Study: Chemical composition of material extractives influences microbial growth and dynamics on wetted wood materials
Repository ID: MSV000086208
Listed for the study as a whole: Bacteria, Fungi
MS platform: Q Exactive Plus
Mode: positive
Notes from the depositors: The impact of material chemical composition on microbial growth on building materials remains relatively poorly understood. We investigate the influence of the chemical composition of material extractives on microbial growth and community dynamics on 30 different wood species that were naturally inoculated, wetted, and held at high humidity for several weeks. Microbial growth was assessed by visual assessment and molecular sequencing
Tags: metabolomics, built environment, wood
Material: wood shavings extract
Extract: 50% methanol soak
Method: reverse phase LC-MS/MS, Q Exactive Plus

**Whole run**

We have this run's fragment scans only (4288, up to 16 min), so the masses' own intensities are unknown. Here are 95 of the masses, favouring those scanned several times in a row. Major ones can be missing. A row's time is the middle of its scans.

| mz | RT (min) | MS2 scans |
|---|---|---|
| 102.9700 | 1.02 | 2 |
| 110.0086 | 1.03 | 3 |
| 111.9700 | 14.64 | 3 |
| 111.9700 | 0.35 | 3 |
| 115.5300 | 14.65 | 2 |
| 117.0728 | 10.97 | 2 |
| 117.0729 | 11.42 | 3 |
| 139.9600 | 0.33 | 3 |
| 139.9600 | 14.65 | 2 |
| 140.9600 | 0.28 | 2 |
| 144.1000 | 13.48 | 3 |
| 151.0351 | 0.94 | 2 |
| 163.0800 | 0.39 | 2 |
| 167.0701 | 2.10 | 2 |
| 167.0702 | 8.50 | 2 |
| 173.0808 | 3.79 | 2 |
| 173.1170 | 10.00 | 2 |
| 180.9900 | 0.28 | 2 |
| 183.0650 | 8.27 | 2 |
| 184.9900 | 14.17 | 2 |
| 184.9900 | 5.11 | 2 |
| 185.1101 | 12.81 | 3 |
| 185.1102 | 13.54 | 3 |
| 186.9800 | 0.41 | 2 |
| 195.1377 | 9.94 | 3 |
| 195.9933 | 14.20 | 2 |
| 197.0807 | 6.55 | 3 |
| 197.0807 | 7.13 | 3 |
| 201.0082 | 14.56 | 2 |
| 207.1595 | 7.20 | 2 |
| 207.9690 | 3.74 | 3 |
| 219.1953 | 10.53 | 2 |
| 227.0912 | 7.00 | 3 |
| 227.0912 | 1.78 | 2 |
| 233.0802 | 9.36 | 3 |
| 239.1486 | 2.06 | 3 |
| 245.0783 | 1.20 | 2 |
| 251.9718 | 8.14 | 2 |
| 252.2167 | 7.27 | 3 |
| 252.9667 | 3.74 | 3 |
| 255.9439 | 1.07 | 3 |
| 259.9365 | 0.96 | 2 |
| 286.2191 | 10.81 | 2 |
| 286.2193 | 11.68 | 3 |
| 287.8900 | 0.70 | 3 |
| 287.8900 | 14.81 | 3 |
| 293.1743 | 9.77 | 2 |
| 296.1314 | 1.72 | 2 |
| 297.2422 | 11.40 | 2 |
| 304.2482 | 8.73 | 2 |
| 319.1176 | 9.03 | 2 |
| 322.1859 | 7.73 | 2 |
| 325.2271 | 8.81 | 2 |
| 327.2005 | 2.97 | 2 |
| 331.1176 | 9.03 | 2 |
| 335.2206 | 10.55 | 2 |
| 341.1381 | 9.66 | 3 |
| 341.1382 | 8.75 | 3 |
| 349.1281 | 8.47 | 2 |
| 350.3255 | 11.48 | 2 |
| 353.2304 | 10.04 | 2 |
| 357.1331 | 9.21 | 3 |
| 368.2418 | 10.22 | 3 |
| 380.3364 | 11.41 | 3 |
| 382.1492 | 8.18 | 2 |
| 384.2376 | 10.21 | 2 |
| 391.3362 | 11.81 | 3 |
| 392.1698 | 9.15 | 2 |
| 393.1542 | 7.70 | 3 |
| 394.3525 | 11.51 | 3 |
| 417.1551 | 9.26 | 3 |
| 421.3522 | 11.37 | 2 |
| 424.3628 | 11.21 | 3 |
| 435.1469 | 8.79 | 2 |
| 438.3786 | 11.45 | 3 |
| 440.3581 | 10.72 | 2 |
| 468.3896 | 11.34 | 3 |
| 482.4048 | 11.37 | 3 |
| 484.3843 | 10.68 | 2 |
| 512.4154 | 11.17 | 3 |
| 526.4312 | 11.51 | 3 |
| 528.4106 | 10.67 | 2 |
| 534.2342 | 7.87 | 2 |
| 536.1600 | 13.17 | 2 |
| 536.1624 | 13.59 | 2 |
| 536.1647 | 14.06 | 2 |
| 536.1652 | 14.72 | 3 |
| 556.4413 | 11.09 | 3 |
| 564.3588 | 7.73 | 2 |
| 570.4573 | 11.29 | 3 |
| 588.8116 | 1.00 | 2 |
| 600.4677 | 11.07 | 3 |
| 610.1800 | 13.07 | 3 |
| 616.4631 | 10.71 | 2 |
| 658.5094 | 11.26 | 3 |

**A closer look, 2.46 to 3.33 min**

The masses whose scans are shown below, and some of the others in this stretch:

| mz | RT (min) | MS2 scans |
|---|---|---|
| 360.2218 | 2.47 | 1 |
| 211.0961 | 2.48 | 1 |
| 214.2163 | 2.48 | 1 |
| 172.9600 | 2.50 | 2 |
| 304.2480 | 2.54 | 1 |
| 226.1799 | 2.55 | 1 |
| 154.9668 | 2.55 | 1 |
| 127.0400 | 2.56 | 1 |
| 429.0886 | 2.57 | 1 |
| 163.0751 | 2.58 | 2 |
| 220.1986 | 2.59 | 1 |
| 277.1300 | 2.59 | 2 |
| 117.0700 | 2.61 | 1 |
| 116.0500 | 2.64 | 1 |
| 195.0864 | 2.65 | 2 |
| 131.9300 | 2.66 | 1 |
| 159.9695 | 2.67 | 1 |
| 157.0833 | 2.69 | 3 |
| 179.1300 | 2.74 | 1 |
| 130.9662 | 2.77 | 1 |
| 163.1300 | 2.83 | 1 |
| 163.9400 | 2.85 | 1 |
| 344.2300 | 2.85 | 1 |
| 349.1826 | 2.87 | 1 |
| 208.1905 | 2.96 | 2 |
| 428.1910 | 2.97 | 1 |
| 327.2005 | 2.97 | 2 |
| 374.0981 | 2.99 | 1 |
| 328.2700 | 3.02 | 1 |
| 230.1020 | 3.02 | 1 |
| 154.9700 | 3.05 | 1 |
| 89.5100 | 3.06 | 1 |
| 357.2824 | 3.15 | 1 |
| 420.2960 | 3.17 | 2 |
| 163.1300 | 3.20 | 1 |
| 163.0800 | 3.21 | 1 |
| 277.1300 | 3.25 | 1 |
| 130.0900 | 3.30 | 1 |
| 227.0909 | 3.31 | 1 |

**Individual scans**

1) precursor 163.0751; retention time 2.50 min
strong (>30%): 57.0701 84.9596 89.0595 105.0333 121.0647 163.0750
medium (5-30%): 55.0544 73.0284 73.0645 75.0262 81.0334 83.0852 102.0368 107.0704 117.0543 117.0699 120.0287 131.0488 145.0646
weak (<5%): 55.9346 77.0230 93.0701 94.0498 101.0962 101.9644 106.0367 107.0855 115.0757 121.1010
The ion is C10H11O2+. Possibly formed in the source. (p = 1.00).
Peaks:
163.0750 C10H11O2+ precursor
145.0646 C10H9O+ loss of H2O
131.0488 C9H7O+ loss of CH4O
121.0647 C8H9O+ loss of C2H2O
117.0699 C9H9+ loss of CH2O2
107.0855 C8H11+ loss of C2O2
105.0333 C7H5O+ loss of C3H6O
93.0701 C7H9+ loss of C3H2O2
81.0334 C5H5O+ loss of C5H6O
73.0284 C3H5O2+ loss of C7H6
55.0544 C4H7+

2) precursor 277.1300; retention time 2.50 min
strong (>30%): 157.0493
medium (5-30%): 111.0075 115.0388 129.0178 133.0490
C12H20O7, seen as [M+H]+; assigned to Triethyl citrate, CCOC(=O)CC(O)(CC(=O)OCC)C(=O)OCC. (p = 0.93).
Peaks:
157.0493 C7H9O4+
133.0490 C5H9O4+
129.0178 C5H5O4+
115.0388 C5H7O3+
111.0075 C5H3O3+
Ranked candidates for C12H20O7 [M+H]+:
Triethyl citrate, CCOC(=O)CC(O)(CC(=O)OCC)C(=O)OCC 0.93
something else 0.07

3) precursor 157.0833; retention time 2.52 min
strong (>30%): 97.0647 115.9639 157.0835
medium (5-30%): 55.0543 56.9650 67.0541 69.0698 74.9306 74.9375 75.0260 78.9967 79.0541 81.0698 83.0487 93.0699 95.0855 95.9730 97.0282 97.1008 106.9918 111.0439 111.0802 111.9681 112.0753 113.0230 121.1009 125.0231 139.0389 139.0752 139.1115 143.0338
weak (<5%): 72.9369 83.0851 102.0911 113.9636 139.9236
Tentative composition C6H14NaO3+. A better scan would help confirm this.

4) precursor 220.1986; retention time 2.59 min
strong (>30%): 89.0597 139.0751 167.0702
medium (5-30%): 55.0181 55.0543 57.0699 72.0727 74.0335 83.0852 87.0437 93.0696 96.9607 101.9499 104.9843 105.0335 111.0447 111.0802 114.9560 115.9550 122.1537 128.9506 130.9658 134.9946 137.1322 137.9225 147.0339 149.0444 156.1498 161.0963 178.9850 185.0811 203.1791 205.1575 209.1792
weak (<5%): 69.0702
No confident formula. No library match.

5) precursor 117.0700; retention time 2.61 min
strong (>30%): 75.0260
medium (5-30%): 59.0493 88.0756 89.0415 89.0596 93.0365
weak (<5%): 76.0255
Tentative composition C9H9+. Possibly formed in the source. Much of the strong signal is not assigned to this ion.

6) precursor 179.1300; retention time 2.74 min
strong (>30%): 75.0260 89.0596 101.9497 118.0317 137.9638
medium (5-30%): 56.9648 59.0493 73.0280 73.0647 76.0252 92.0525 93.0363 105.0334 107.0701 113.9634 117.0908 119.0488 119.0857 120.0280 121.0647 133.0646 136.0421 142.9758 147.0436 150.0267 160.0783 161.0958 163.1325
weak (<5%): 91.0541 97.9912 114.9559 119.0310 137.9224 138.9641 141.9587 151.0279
By mass alone: 119.0857 C9H11+. No confident formula. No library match.

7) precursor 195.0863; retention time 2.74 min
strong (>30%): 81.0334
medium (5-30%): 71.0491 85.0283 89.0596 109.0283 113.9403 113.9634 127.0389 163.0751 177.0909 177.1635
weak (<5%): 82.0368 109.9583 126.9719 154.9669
[M+H]+ of C7H14O6; a weak lead is Quebrachitol, COC1C(O)C(O)C(O)C(O)C1O or something close to it. (p = 0.50). Class: Organooxygen compounds.
Peaks:
127.0389 C6H7O3+
109.0283 C6H5O2+
89.0596 C4H9O2+
85.0283 C4H5O2+
81.0334 C5H5O+
71.0491 C4H7O+
Ranked candidates for C7H14O6 [M+H]+:
Quebrachitol, COC1C(O)C(O)C(O)C(O)C1O 0.30
something else 0.70

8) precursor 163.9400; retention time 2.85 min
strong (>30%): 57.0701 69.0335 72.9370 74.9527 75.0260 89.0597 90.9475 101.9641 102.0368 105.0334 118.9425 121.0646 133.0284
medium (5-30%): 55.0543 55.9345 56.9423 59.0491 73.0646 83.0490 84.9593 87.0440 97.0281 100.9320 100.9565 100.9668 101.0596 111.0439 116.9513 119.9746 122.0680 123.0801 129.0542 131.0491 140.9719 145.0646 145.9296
Likely inorganic or metal-containing ion. A better scan would help confirm this. (p = 0.78)

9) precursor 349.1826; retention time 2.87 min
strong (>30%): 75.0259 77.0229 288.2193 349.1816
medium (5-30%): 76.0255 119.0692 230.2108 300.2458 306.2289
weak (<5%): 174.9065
The ion is C14H30NaO8+. Another ion of the same compound would help confirm this.

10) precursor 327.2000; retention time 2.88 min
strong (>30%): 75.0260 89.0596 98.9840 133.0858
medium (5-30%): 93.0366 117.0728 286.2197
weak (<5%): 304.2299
C14H30O8, seen as [M+H]+; assigned to heptaethylene glycol, OCCOCCOCCOCCOCCOCCOCCO.

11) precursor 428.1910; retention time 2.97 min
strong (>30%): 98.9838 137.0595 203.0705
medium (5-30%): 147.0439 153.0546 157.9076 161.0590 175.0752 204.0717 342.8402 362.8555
[M+NH4]+ of C20H26O9; a weak lead is COc1cc(C(O)C(CO)Oc2ccc(C(O)C(O)CO)cc2OC)ccc1O or something close to it. (p = 0.51).
Peaks:
203.0705 C12H11O3+
175.0752 C11H11O2+
161.0590 C10H9O2+
153.0546 C8H9O3+
147.0439 C9H7O2+
137.0595 C8H9O2+
Ranked candidates for C20H26O9 [M+NH4]+:
COc1cc(C(O)C(CO)Oc2ccc(C(O)C(O)CO)cc2OC)ccc1O 0.31
something else 0.69

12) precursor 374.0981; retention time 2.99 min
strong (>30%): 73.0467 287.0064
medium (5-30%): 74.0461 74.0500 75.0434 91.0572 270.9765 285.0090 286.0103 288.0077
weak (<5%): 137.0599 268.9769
Likely metal adduct ion. (p = 0.53)

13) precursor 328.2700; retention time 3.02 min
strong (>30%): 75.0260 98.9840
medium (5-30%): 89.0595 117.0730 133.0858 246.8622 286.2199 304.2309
By mass alone: 89.0595 C4H9O2+. Commonly read as 89.0595 (polyethylene glycol unit), though other structures fit. No confident formula. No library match.

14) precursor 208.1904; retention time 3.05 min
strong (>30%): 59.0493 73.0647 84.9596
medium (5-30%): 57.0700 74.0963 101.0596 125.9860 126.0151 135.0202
Tentative composition C10H26NO3+. Another ion of the same compound would help confirm this. Much of the strong signal is not assigned to this ion.

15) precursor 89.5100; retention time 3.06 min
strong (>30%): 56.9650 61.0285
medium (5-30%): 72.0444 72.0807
No confident formula. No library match.

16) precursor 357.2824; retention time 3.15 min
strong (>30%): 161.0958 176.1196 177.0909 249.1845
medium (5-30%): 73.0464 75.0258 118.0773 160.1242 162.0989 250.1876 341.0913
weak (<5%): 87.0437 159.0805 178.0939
Tentative composition C20H38NO4+. The selected precursor is its M+1 isotope peak. (p = 0.64)

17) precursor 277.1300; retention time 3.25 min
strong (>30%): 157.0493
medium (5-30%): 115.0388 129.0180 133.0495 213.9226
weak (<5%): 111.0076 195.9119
[M+H]+ of C12H20O7; best candidate, uncertain: Triethyl citrate, CCOC(=O)CC(O)(CC(=O)OCC)C(=O)OCC. (p = 0.62).
Peaks:
157.0493 C7H9O4+
133.0495 C5H9O4+
129.0180 C5H5O4+
115.0388 C5H7O3+
111.0076 C5H3O3+
Ranked candidates for C12H20O7 [M+H]+:
Triethyl citrate, CCOC(=O)CC(O)(CC(=O)OCC)C(=O)OCC 0.62
triethyl 1-hydroxypropane-1,2,3-tricarboxylate, CCOC(=O)CC(C(=O)OCC)C(O)C(=O)OCC 0.03
2,5-diethoxy-3-ethoxycarbonyl-5-oxopentanoic acid, CCOC(=O)CC(C(=O)OCC)C(OCC)C(=O)O 0.03
something else 0.32

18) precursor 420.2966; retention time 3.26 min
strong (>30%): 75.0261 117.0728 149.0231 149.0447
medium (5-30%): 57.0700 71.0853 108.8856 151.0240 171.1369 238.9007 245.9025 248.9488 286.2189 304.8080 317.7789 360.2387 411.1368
Tentative formulas, best first: C22H46NO2S2+ 0.73. If right, neutral C22H45NO2S2, [M+H]+. Under C22H46NO2S2+: assigned product ions: 360.2387 C19H38NOS2+, 286.2189 C16H32NOS+, 171.1369 C10H19O2+, 151.0240 C5H11OS2+, 149.0447 C6H13S2+, 117.0728 C6H13S+, 75.0261 C3H7S+, 71.0853 C5H11+, 57.0700 C4H9+. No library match.

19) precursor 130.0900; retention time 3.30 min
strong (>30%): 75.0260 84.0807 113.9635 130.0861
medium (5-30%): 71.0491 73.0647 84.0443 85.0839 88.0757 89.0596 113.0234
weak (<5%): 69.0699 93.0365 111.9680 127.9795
No confident formula. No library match.

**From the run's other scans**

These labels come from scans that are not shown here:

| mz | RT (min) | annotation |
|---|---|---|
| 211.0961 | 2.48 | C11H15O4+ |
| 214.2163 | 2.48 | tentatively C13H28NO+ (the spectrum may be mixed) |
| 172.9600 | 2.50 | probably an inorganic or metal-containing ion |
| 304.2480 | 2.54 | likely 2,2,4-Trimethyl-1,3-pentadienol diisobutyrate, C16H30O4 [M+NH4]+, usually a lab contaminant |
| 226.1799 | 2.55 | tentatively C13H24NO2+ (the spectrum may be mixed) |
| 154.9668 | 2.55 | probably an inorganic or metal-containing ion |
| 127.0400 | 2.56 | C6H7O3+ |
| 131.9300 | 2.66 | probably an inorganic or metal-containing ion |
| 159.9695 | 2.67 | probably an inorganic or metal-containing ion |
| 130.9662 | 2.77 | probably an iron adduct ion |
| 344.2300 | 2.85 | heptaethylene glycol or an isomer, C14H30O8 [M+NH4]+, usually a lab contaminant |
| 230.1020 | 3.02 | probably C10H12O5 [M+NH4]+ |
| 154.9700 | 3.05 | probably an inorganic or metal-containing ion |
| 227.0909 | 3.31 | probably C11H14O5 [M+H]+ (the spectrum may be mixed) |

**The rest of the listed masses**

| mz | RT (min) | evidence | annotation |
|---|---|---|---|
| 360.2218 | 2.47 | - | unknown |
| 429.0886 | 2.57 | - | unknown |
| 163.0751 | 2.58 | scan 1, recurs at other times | C10H11O2+ (perhaps background, or a peak's tail) |
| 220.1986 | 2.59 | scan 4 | unknown |
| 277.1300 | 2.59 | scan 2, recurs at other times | Triethyl citrate, C12H20O7 [M+H]+, usually a lab contaminant (perhaps background, or a peak's tail) |
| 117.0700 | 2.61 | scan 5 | tentatively C9H9+ (the spectrum may be mixed) |
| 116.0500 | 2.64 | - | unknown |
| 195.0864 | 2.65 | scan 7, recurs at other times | tentatively Quebrachitol or an isomer, C7H14O6 [M+H]+ (perhaps background, or a peak's tail) |
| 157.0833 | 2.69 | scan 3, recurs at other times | tentatively C6H14NaO3+ (perhaps background, or a peak's tail) |
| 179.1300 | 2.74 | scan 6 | unknown |
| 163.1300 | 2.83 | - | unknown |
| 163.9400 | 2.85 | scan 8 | probably an inorganic or metal-containing ion |
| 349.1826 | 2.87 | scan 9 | probably C14H30NaO8+ |
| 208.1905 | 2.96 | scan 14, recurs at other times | tentatively C10H26NO3+ (the spectrum may be mixed) (perhaps background, or a peak's tail) |
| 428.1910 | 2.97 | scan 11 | tentatively COc1cc(C(O)C(CO)Oc2ccc(C(O)C(O)CO)cc2OC)ccc1O or an isomer, C20H26O9 [M+NH4]+ |
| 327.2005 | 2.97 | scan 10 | likely heptaethylene glycol, C14H30O8 [M+H]+, usually a lab contaminant |
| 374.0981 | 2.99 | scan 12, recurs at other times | probably a metal adduct ion (perhaps background, or a peak's tail) |
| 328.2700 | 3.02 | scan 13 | unknown |
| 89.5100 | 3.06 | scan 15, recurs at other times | unknown (perhaps background, or a peak's tail) |
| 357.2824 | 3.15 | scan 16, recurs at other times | perhaps an isotope peak of C20H38NO4+ (perhaps background, or a peak's tail) |
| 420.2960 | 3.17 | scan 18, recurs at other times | unknown (perhaps background, or a peak's tail) |
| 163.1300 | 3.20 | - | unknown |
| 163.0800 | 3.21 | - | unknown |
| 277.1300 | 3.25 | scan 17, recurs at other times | tentatively Triethyl citrate, C12H20O7 [M+H]+, usually a lab contaminant (perhaps background, or a peak's tail) |
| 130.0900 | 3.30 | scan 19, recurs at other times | unknown (perhaps background, or a peak's tail) |